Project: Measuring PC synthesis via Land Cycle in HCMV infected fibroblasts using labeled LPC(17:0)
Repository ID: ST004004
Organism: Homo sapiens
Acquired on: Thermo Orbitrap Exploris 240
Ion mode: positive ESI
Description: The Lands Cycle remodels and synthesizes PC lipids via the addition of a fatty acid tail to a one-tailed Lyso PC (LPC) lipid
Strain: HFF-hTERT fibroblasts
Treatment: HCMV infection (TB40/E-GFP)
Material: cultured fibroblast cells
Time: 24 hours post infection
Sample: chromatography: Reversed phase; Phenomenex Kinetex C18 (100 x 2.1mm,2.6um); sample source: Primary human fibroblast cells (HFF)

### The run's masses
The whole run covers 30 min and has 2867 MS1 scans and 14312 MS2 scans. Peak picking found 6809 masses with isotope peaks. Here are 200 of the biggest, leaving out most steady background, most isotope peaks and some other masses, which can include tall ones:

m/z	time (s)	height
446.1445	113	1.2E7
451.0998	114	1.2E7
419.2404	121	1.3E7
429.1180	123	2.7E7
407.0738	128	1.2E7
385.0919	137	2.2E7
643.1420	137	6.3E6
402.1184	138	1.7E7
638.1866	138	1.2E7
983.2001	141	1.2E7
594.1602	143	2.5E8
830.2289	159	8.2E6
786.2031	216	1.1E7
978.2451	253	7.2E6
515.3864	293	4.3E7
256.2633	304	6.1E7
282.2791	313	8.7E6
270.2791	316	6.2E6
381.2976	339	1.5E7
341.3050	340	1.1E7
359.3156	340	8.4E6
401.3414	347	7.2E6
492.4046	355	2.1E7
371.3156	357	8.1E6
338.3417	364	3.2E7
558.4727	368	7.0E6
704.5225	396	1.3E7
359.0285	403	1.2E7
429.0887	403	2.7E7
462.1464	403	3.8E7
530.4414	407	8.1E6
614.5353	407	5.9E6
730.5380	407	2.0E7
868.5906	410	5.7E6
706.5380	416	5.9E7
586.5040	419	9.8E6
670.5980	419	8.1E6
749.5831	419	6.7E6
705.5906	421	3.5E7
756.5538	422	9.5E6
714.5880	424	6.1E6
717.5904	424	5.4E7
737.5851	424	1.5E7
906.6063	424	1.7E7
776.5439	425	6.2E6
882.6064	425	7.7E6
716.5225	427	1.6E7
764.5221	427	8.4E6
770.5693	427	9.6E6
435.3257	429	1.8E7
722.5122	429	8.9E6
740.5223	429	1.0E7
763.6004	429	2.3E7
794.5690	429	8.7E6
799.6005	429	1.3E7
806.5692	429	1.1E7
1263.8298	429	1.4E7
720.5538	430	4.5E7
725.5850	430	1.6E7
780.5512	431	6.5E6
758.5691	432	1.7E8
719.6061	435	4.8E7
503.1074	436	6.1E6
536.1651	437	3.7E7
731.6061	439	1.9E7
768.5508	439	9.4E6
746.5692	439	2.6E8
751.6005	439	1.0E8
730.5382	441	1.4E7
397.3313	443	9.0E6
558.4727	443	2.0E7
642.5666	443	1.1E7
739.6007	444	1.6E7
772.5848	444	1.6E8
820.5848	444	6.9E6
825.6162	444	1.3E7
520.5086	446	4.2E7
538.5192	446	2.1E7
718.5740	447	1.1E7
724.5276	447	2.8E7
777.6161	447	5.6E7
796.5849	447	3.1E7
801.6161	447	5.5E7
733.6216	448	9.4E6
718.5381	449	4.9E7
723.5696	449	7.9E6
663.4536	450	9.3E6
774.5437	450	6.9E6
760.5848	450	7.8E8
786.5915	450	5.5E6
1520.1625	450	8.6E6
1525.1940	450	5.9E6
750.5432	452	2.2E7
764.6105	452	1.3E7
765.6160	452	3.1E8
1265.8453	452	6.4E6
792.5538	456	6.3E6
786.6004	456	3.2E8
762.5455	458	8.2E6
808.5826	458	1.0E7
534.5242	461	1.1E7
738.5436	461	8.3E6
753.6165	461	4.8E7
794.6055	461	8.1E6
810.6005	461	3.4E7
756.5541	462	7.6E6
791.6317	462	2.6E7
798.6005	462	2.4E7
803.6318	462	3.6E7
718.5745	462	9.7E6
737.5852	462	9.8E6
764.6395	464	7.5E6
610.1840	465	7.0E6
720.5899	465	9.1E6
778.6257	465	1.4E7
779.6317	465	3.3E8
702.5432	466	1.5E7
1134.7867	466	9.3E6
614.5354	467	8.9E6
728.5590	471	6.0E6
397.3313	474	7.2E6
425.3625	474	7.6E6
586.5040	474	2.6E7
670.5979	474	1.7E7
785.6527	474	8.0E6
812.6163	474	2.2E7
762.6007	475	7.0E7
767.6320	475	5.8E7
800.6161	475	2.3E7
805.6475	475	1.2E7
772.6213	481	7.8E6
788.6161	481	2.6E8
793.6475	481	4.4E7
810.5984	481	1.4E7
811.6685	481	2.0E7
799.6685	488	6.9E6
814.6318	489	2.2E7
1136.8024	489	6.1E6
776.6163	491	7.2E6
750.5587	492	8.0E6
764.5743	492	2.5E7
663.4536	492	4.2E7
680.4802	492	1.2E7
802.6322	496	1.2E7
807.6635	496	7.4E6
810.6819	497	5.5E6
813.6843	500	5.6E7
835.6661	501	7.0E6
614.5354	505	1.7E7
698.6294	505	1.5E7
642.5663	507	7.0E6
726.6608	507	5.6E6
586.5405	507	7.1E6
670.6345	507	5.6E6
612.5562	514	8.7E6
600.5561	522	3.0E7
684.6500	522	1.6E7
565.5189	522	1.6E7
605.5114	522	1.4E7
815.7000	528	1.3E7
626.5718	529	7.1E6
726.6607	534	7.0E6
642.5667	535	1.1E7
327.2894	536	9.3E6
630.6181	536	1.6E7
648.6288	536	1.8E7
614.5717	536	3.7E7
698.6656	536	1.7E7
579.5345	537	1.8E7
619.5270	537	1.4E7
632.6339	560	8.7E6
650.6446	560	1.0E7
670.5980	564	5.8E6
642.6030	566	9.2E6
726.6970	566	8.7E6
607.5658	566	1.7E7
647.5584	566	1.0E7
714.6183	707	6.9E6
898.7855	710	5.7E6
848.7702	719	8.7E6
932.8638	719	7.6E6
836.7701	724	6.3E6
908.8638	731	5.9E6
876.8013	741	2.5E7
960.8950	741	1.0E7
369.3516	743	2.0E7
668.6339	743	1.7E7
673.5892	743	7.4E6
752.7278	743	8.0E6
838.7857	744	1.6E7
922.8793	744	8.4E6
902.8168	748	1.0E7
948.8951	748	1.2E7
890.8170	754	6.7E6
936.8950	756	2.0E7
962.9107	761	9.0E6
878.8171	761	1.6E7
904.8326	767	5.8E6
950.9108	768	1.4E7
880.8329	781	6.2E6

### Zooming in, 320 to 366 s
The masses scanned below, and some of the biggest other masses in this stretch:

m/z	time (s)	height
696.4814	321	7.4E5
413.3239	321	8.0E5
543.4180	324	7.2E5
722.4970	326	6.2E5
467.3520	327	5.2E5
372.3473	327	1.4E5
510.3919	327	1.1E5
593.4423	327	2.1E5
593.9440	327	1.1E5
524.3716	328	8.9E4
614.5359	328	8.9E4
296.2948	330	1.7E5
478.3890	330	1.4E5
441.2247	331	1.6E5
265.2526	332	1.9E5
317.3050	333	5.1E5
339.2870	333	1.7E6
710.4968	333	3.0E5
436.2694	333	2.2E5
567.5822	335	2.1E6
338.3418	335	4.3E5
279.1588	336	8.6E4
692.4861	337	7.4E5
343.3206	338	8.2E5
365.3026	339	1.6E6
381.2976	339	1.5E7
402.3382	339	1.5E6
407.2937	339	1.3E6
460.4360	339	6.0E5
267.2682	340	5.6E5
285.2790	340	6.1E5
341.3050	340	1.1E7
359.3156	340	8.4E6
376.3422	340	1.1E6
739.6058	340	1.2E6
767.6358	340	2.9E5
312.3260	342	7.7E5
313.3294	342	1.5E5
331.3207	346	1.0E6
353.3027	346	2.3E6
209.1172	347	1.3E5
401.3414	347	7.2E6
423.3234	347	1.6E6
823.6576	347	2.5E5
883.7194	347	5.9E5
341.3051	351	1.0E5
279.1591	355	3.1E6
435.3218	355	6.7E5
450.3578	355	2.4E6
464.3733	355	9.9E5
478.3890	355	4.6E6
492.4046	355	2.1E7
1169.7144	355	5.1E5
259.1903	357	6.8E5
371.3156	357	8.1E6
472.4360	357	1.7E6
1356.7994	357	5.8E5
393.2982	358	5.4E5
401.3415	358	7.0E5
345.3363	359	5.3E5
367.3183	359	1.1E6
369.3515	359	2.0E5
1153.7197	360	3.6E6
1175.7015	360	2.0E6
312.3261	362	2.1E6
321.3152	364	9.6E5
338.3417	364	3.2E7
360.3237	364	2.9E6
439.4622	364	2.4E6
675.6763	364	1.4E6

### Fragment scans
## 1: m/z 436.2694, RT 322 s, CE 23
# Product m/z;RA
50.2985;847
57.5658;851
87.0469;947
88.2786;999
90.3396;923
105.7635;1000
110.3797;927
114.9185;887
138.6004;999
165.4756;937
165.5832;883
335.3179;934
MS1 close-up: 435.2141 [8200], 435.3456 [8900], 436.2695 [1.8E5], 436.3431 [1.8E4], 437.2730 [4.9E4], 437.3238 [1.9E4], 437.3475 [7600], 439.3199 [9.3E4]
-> Ion formula probably C24H38NO6+. This scan alone may not settle the call. Some main peaks are unassigned, so the spectrum may be mixed.

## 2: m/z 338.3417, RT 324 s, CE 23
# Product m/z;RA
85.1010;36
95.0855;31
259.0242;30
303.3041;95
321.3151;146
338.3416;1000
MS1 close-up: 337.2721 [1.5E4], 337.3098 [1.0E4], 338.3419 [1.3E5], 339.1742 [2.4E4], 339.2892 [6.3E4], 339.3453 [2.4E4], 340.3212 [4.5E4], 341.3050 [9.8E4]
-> The ion is C22H44NO+. Confidence 0.95.
Peak formulas, by exact mass: 85.1010 C6H13+ | 95.0855 C7H11+ | 303.3041 C22H39+ | 321.3151 C22H41O+ | 338.3416 C22H44NO+ (precursor)

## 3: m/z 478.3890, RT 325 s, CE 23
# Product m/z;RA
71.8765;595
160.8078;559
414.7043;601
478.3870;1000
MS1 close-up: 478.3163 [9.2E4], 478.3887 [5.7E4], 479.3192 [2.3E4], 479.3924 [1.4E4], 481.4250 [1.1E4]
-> Ion formula probably C29H52NO4+. Some main peaks are unassigned, so the spectrum may be mixed. The spectrum may be mixed.

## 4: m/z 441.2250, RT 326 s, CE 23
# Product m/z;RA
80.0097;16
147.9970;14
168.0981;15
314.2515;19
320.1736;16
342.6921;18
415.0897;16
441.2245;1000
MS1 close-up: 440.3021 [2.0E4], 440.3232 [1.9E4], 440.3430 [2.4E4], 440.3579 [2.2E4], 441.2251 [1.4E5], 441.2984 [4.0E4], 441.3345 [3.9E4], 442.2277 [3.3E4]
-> Ion formula probably C24H34NaO6+. Another ion of the same compound would help confirm this.

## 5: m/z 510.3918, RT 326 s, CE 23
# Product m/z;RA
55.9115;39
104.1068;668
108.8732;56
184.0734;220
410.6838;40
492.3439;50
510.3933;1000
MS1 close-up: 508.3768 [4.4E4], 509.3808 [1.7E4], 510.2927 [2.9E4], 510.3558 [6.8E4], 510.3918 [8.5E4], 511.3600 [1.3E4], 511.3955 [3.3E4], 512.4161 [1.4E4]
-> The ion is C26H57NO6P+. Confidence 0.99.
Peak formulas, by exact mass: 104.1068 C5H14NO+ | 184.0734 C5H15NO4P+ | 510.3933 C26H57NO6P+ (precursor)

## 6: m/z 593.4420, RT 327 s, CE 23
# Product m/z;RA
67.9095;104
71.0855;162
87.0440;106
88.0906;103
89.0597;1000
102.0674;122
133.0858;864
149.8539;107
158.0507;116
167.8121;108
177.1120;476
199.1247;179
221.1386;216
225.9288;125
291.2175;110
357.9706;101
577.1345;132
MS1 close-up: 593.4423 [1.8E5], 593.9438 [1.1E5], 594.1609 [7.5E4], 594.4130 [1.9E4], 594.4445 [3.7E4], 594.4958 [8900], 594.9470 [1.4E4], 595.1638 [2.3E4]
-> Ranked ion formulas (unconfirmed): C35H61O7+ 0.32. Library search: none.

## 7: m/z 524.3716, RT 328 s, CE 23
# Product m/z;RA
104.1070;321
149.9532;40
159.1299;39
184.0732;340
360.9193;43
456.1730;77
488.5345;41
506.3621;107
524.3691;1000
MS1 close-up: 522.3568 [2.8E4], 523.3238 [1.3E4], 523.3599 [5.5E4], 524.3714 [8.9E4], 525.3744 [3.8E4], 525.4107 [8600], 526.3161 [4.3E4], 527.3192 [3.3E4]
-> Fragments are those of a lysophosphatidylcholine. Mass fits LPC 18:0, C26H54NO7P, as [M+H]+.
Peak formulas, by exact mass: 104.1070 C5H14NO+ | 184.0732 C5H15NO4P+ | 524.3691 C26H55NO7P+ (precursor)

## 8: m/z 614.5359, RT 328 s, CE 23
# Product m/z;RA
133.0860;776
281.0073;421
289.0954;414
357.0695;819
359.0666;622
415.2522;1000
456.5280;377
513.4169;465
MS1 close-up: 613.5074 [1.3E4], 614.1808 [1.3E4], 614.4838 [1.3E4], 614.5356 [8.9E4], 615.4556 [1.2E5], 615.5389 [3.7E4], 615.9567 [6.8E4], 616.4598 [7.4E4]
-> The ion is C36H72NO6+. This scan alone may not settle the call.

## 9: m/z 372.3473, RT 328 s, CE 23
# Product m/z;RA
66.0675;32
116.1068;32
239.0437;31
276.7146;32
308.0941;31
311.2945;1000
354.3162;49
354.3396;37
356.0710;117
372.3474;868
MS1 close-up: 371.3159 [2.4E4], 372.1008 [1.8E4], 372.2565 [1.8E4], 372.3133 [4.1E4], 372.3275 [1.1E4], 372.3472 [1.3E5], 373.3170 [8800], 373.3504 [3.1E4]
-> Ion formula probably C22H46NO3+. Confidence 0.88. Likely class: Fatty Acyls. This scan alone may not settle the call.
Peak formulas, by exact mass: 311.2945 C20H39O2+ | 372.3474 C22H46NO3+ (precursor)

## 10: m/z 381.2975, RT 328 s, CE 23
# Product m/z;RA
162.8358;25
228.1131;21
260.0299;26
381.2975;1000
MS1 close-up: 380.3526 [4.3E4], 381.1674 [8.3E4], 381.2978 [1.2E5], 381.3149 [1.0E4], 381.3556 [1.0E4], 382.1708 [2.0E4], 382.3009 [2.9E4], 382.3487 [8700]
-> Ion formula probably C21H42NaO4+. Another ion of the same compound would help confirm this.

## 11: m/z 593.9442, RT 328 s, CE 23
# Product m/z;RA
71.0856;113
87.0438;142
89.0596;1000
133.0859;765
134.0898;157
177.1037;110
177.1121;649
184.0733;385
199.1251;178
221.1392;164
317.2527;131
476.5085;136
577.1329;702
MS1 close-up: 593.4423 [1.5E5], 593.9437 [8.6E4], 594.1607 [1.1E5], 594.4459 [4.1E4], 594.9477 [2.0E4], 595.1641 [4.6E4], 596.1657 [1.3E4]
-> No confident formula. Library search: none. The spectrum may be mixed.

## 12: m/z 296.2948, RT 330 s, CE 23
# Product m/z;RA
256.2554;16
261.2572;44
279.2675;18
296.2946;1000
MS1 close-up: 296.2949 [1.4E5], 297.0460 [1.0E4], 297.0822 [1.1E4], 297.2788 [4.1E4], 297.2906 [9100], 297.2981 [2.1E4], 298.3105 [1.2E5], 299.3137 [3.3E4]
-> The ion is C19H38NO+. Confidence 0.99.
Peak formulas, by exact mass: 261.2572 C19H33+ | 279.2675 C19H35O+ | 296.2946 C19H38NO+ (precursor)

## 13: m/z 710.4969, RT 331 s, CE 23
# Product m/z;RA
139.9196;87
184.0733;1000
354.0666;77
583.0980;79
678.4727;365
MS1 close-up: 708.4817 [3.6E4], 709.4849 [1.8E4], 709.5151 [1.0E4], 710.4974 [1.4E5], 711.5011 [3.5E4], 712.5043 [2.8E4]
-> Ion formula probably C36H73NO10P+. Another ion of the same compound would help confirm this. Confidence 0.52.
Peak formulas, by exact mass: 184.0733 C5H15NO4P+

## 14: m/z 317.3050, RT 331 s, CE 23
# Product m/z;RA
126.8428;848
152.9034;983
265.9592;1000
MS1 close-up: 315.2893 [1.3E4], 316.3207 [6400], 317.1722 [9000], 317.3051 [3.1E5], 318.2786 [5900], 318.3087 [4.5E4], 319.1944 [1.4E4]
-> Ion formula probably C19H41O3+. Some main peaks are unassigned, so the spectrum may be mixed.

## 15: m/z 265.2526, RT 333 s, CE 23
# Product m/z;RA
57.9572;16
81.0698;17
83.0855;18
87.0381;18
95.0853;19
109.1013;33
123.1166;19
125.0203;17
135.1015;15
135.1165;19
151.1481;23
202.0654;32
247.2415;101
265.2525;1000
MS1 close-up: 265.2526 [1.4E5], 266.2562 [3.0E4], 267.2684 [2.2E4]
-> The ion is C18H33O+. Confidence 1.00.
Peak formulas, by exact mass: 81.0698 C6H9+ | 83.0855 C6H11+ | 95.0853 C7H11+ | 109.1013 C8H13+ | 123.1166 C9H15+ | 135.1165 C10H15+ | 151.1481 C11H19+ | 247.2415 C18H31+ | 265.2525 C18H33O+ (precursor)

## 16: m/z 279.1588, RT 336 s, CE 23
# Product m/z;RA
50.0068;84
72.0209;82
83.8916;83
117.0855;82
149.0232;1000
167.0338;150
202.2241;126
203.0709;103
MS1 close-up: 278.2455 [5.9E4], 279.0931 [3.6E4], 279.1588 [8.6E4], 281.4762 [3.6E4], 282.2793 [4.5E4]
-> Likely formula C16H22O4 ([M+H]+, ion C16H23O4+). Confidence 0.95. Likely class: Benzene and substituted derivatives.
Structure candidates for C16H22O4 [M+H]+, most likely first: Diisobutyl phthalate, CC(C)COC(=O)c1ccccc1C(=O)OCC(C)C 0.28 | Dibutyl phthalate, CCCCOC(=O)c1ccccc1C(=O)OCCCC 0.06 | something else 0.66
Peak formulas, by exact mass: 149.0232 C8H5O3+ | 167.0338 C8H7O4+

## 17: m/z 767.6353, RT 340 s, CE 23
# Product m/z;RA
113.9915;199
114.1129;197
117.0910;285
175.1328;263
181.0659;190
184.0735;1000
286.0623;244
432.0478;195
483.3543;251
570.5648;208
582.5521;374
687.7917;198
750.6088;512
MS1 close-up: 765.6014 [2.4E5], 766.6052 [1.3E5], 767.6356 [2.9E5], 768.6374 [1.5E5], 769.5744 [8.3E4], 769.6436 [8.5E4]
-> Neutral losses: NH3 to 750.6088. No confident formula. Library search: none.

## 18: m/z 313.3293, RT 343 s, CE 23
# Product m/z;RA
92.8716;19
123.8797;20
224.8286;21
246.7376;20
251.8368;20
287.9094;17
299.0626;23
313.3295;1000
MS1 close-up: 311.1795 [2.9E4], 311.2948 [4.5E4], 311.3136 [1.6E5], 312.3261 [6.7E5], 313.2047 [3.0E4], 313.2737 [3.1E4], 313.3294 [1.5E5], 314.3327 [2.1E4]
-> Ion formula probably C20H42NO+. What was isolated is the M+1 isotope of that ion.

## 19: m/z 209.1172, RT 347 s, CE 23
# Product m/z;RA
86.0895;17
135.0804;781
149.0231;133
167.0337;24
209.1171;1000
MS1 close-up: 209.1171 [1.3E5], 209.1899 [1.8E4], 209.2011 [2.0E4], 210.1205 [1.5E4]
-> The ion is C12H17O3+. Confidence 0.98.
Peak formulas, by exact mass: 135.0804 C9H11O+ | 209.1171 C12H17O3+ (precursor)

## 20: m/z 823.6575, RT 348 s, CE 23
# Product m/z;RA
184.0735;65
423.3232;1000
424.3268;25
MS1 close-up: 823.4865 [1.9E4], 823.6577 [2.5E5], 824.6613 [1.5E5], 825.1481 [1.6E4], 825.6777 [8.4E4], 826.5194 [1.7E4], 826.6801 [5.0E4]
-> The ion is C54H88NaO4+. Confidence 0.94.
Peak formulas, by exact mass: 423.3232 C27H44NaO2+

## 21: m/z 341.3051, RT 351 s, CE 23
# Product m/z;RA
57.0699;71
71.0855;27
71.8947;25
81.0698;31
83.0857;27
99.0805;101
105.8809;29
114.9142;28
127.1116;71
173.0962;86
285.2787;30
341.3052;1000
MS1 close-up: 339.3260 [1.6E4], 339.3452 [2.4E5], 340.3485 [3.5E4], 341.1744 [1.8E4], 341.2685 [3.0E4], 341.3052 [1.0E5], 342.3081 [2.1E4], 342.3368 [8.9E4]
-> The ion is C21H41O3+. Confidence 0.94.
Peak formulas, by exact mass: 57.0699 C4H9+ | 71.0855 C5H11+ | 81.0698 C6H9+ | 83.0857 C6H11+ | 99.0805 C6H11O+ | 127.1116 C8H15O+ | 285.2787 C18H37O2+ | 341.3052 C21H41O3+ (precursor)

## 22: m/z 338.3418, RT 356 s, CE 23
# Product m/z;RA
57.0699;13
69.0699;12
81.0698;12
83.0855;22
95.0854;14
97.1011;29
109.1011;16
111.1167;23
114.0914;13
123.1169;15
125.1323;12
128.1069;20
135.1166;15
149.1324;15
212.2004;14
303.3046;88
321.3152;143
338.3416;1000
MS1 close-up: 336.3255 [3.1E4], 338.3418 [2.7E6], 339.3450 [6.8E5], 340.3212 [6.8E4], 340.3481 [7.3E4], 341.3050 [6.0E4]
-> Likely formula C22H43NO ([M+H]+, ion C22H44NO+). Confidence 1.00.
Peak formulas, by exact mass: 57.0699 C4H9+ | 69.0699 C5H9+ | 81.0698 C6H9+ | 83.0855 C6H11+ | 95.0854 C7H11+ | 97.1011 C7H13+ | 109.1011 C8H13+ | 111.1167 C8H15+ | 114.0914 C6H12NO+ | 123.1169 C9H15+ | 125.1323 C9H17+ | 128.1069 C7H14NO+ | 135.1166 C10H15+ | 149.1324 C11H17+ | 212.2004 C13H26NO+ | 303.3046 C22H39+ | 321.3152 C22H41O+ | 338.3416 C22H44NO+ (precursor)

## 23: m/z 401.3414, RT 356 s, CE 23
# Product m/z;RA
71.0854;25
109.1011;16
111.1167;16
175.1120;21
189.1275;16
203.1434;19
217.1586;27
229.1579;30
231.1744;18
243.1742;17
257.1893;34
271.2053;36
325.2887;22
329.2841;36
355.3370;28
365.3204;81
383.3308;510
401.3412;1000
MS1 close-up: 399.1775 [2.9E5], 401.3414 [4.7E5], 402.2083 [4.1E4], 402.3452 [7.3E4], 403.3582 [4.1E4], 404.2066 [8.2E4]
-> The ion is C27H45O2+. Confidence 1.00.
Peak formulas, by exact mass: 71.0854 C5H11+ | 175.1120 C12H15O+ | 217.1586 C15H21O+ | 229.1579 C16H21O+ | 257.1893 C18H25O+ | 271.2053 C19H27O+ | 325.2887 C24H37+ | 329.2841 C23H37O+ | 365.3204 C27H41+ | 383.3308 C27H43O+ | 401.3412 C27H45O2+ (precursor)

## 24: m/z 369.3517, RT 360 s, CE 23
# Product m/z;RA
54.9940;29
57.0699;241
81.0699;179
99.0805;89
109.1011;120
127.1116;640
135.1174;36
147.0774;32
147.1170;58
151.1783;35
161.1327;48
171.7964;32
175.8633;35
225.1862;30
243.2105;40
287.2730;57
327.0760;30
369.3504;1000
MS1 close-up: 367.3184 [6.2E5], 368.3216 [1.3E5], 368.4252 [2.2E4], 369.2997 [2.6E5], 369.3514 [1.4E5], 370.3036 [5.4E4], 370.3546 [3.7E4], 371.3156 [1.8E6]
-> Ion formula probably C27H45+. May be an in-source fragment. The spectrum may be mixed.

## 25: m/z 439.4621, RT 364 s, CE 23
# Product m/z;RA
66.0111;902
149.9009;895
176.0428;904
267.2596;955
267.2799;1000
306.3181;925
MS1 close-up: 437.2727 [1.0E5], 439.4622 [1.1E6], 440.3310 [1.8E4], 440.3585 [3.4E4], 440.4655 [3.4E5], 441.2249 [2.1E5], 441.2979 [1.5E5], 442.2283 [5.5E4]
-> Ion formula probably C28H59N2O+. Some main peaks are unassigned, so the spectrum may be mixed.

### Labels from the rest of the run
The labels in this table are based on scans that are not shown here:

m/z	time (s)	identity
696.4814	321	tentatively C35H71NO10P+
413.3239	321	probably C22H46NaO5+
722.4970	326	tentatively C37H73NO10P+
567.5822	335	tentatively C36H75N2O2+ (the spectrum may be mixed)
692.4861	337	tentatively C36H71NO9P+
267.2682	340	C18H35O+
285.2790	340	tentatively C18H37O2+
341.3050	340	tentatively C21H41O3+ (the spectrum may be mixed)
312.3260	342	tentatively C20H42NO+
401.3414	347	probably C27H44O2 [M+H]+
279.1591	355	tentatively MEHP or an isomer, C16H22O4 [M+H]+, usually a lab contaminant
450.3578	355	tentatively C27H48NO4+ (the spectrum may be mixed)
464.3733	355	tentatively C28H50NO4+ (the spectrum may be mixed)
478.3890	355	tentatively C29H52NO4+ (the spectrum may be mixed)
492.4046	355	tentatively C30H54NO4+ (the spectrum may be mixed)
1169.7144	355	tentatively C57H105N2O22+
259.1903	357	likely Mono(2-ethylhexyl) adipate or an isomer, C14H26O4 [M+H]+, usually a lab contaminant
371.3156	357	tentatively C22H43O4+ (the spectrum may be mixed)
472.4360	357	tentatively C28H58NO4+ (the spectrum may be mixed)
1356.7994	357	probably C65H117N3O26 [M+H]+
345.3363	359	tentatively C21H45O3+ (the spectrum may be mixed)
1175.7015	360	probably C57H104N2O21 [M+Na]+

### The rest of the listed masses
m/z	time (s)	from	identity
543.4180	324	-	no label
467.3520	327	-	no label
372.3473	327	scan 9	tentatively C22H46NO3+
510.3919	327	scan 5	C26H57NO6P+
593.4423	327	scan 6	no label
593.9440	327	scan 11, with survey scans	probably an isotope peak of 593.4423
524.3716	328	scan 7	LPC 18:0, C26H54NO7P [M+H]+
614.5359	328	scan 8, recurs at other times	probably C36H72NO6+ (perhaps background, or a peak's tail)
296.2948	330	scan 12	C19H38NO+
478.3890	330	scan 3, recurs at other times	tentatively C29H52NO4+ (the spectrum may be mixed) (perhaps background, or a peak's tail)
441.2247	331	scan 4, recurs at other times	tentatively C24H34NaO6+ (perhaps background, or a peak's tail)
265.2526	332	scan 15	C18H33O+
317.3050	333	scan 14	tentatively C19H41O3+ (the spectrum may be mixed)
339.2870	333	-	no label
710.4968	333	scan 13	tentatively C36H73NO10P+
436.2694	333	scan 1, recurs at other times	tentatively C24H38NO6+ (the spectrum may be mixed) (perhaps background, or a peak's tail)
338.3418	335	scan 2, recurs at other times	C22H44NO+ (perhaps background, or a peak's tail)
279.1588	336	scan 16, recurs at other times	probably C16H22O4 [M+H]+ (perhaps background, or a peak's tail)
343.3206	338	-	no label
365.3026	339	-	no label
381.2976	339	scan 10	tentatively C21H42NaO4+, which with 359.3156, 376.3422 and 739.6058 fits [M+Na]+ of C21H42O4
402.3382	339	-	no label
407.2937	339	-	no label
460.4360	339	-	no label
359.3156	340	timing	probably [M+H]+ of the molecule that gives 381.2976 (tentatively C21H42O4)
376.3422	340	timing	probably [M+NH4]+ of the molecule that gives 381.2976 (tentatively C21H42O4)
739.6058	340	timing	probably [2M+Na]+ of the molecule that gives 381.2976 (tentatively C21H42O4)
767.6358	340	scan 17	no label
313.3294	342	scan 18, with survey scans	probably an isotope peak of 312.3260
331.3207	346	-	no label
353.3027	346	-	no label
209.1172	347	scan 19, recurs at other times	C12H17O3+ (perhaps background, or a peak's tail)
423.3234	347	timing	probably [M+Na]+ of the molecule that gives 401.3414 (C27H44O2)
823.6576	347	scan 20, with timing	probably [2M+Na]+ of the molecule that gives 401.3414 (C27H44O2)
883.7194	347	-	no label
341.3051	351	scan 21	C21H41O3+
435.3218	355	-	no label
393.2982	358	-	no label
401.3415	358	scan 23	C27H45O2+
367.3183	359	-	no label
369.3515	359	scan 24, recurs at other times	tentatively C27H45+ (the spectrum may be mixed) (perhaps background, or a peak's tail)
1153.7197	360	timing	probably [M+H]+ of the molecule that gives 1175.7015 (C57H104N2O21)
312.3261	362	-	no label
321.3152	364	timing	probably [M+H-NH3]+ of the molecule that gives 338.3417 (C22H43NO)
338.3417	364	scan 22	probably C22H43NO [M+H]+
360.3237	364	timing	probably [M+Na]+ of the molecule that gives 338.3417 (C22H43NO)
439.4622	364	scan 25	tentatively C28H59N2O+ (the spectrum may be mixed)
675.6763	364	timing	probably [2M+H]+ of the molecule that gives 338.3417 (C22H43NO)

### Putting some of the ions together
- At 339 s, 4 masses probably come from one molecule, C21H42O4: 381.2976 [M+Na]+, 359.3156 [M+H]+, 376.3422 [M+NH4]+ and 739.6058 [2M+Na]+.
- At 347 s, 3 masses probably come from one molecule, C27H44O2: 401.3414 [M+H]+, 423.3234 [M+Na]+ and 823.6576 [2M+Na]+.
- At 360 s, 2 masses probably come from one molecule, C57H104N2O21: 1175.7015 [M+Na]+ and 1153.7197 [M+H]+.
- At 364 s, 4 masses probably come from one molecule, C22H43NO: 338.3417 [M+H]+, 360.3237 [M+Na]+, 675.6763 [2M+H]+ and 321.3152 [M+H-NH3]+.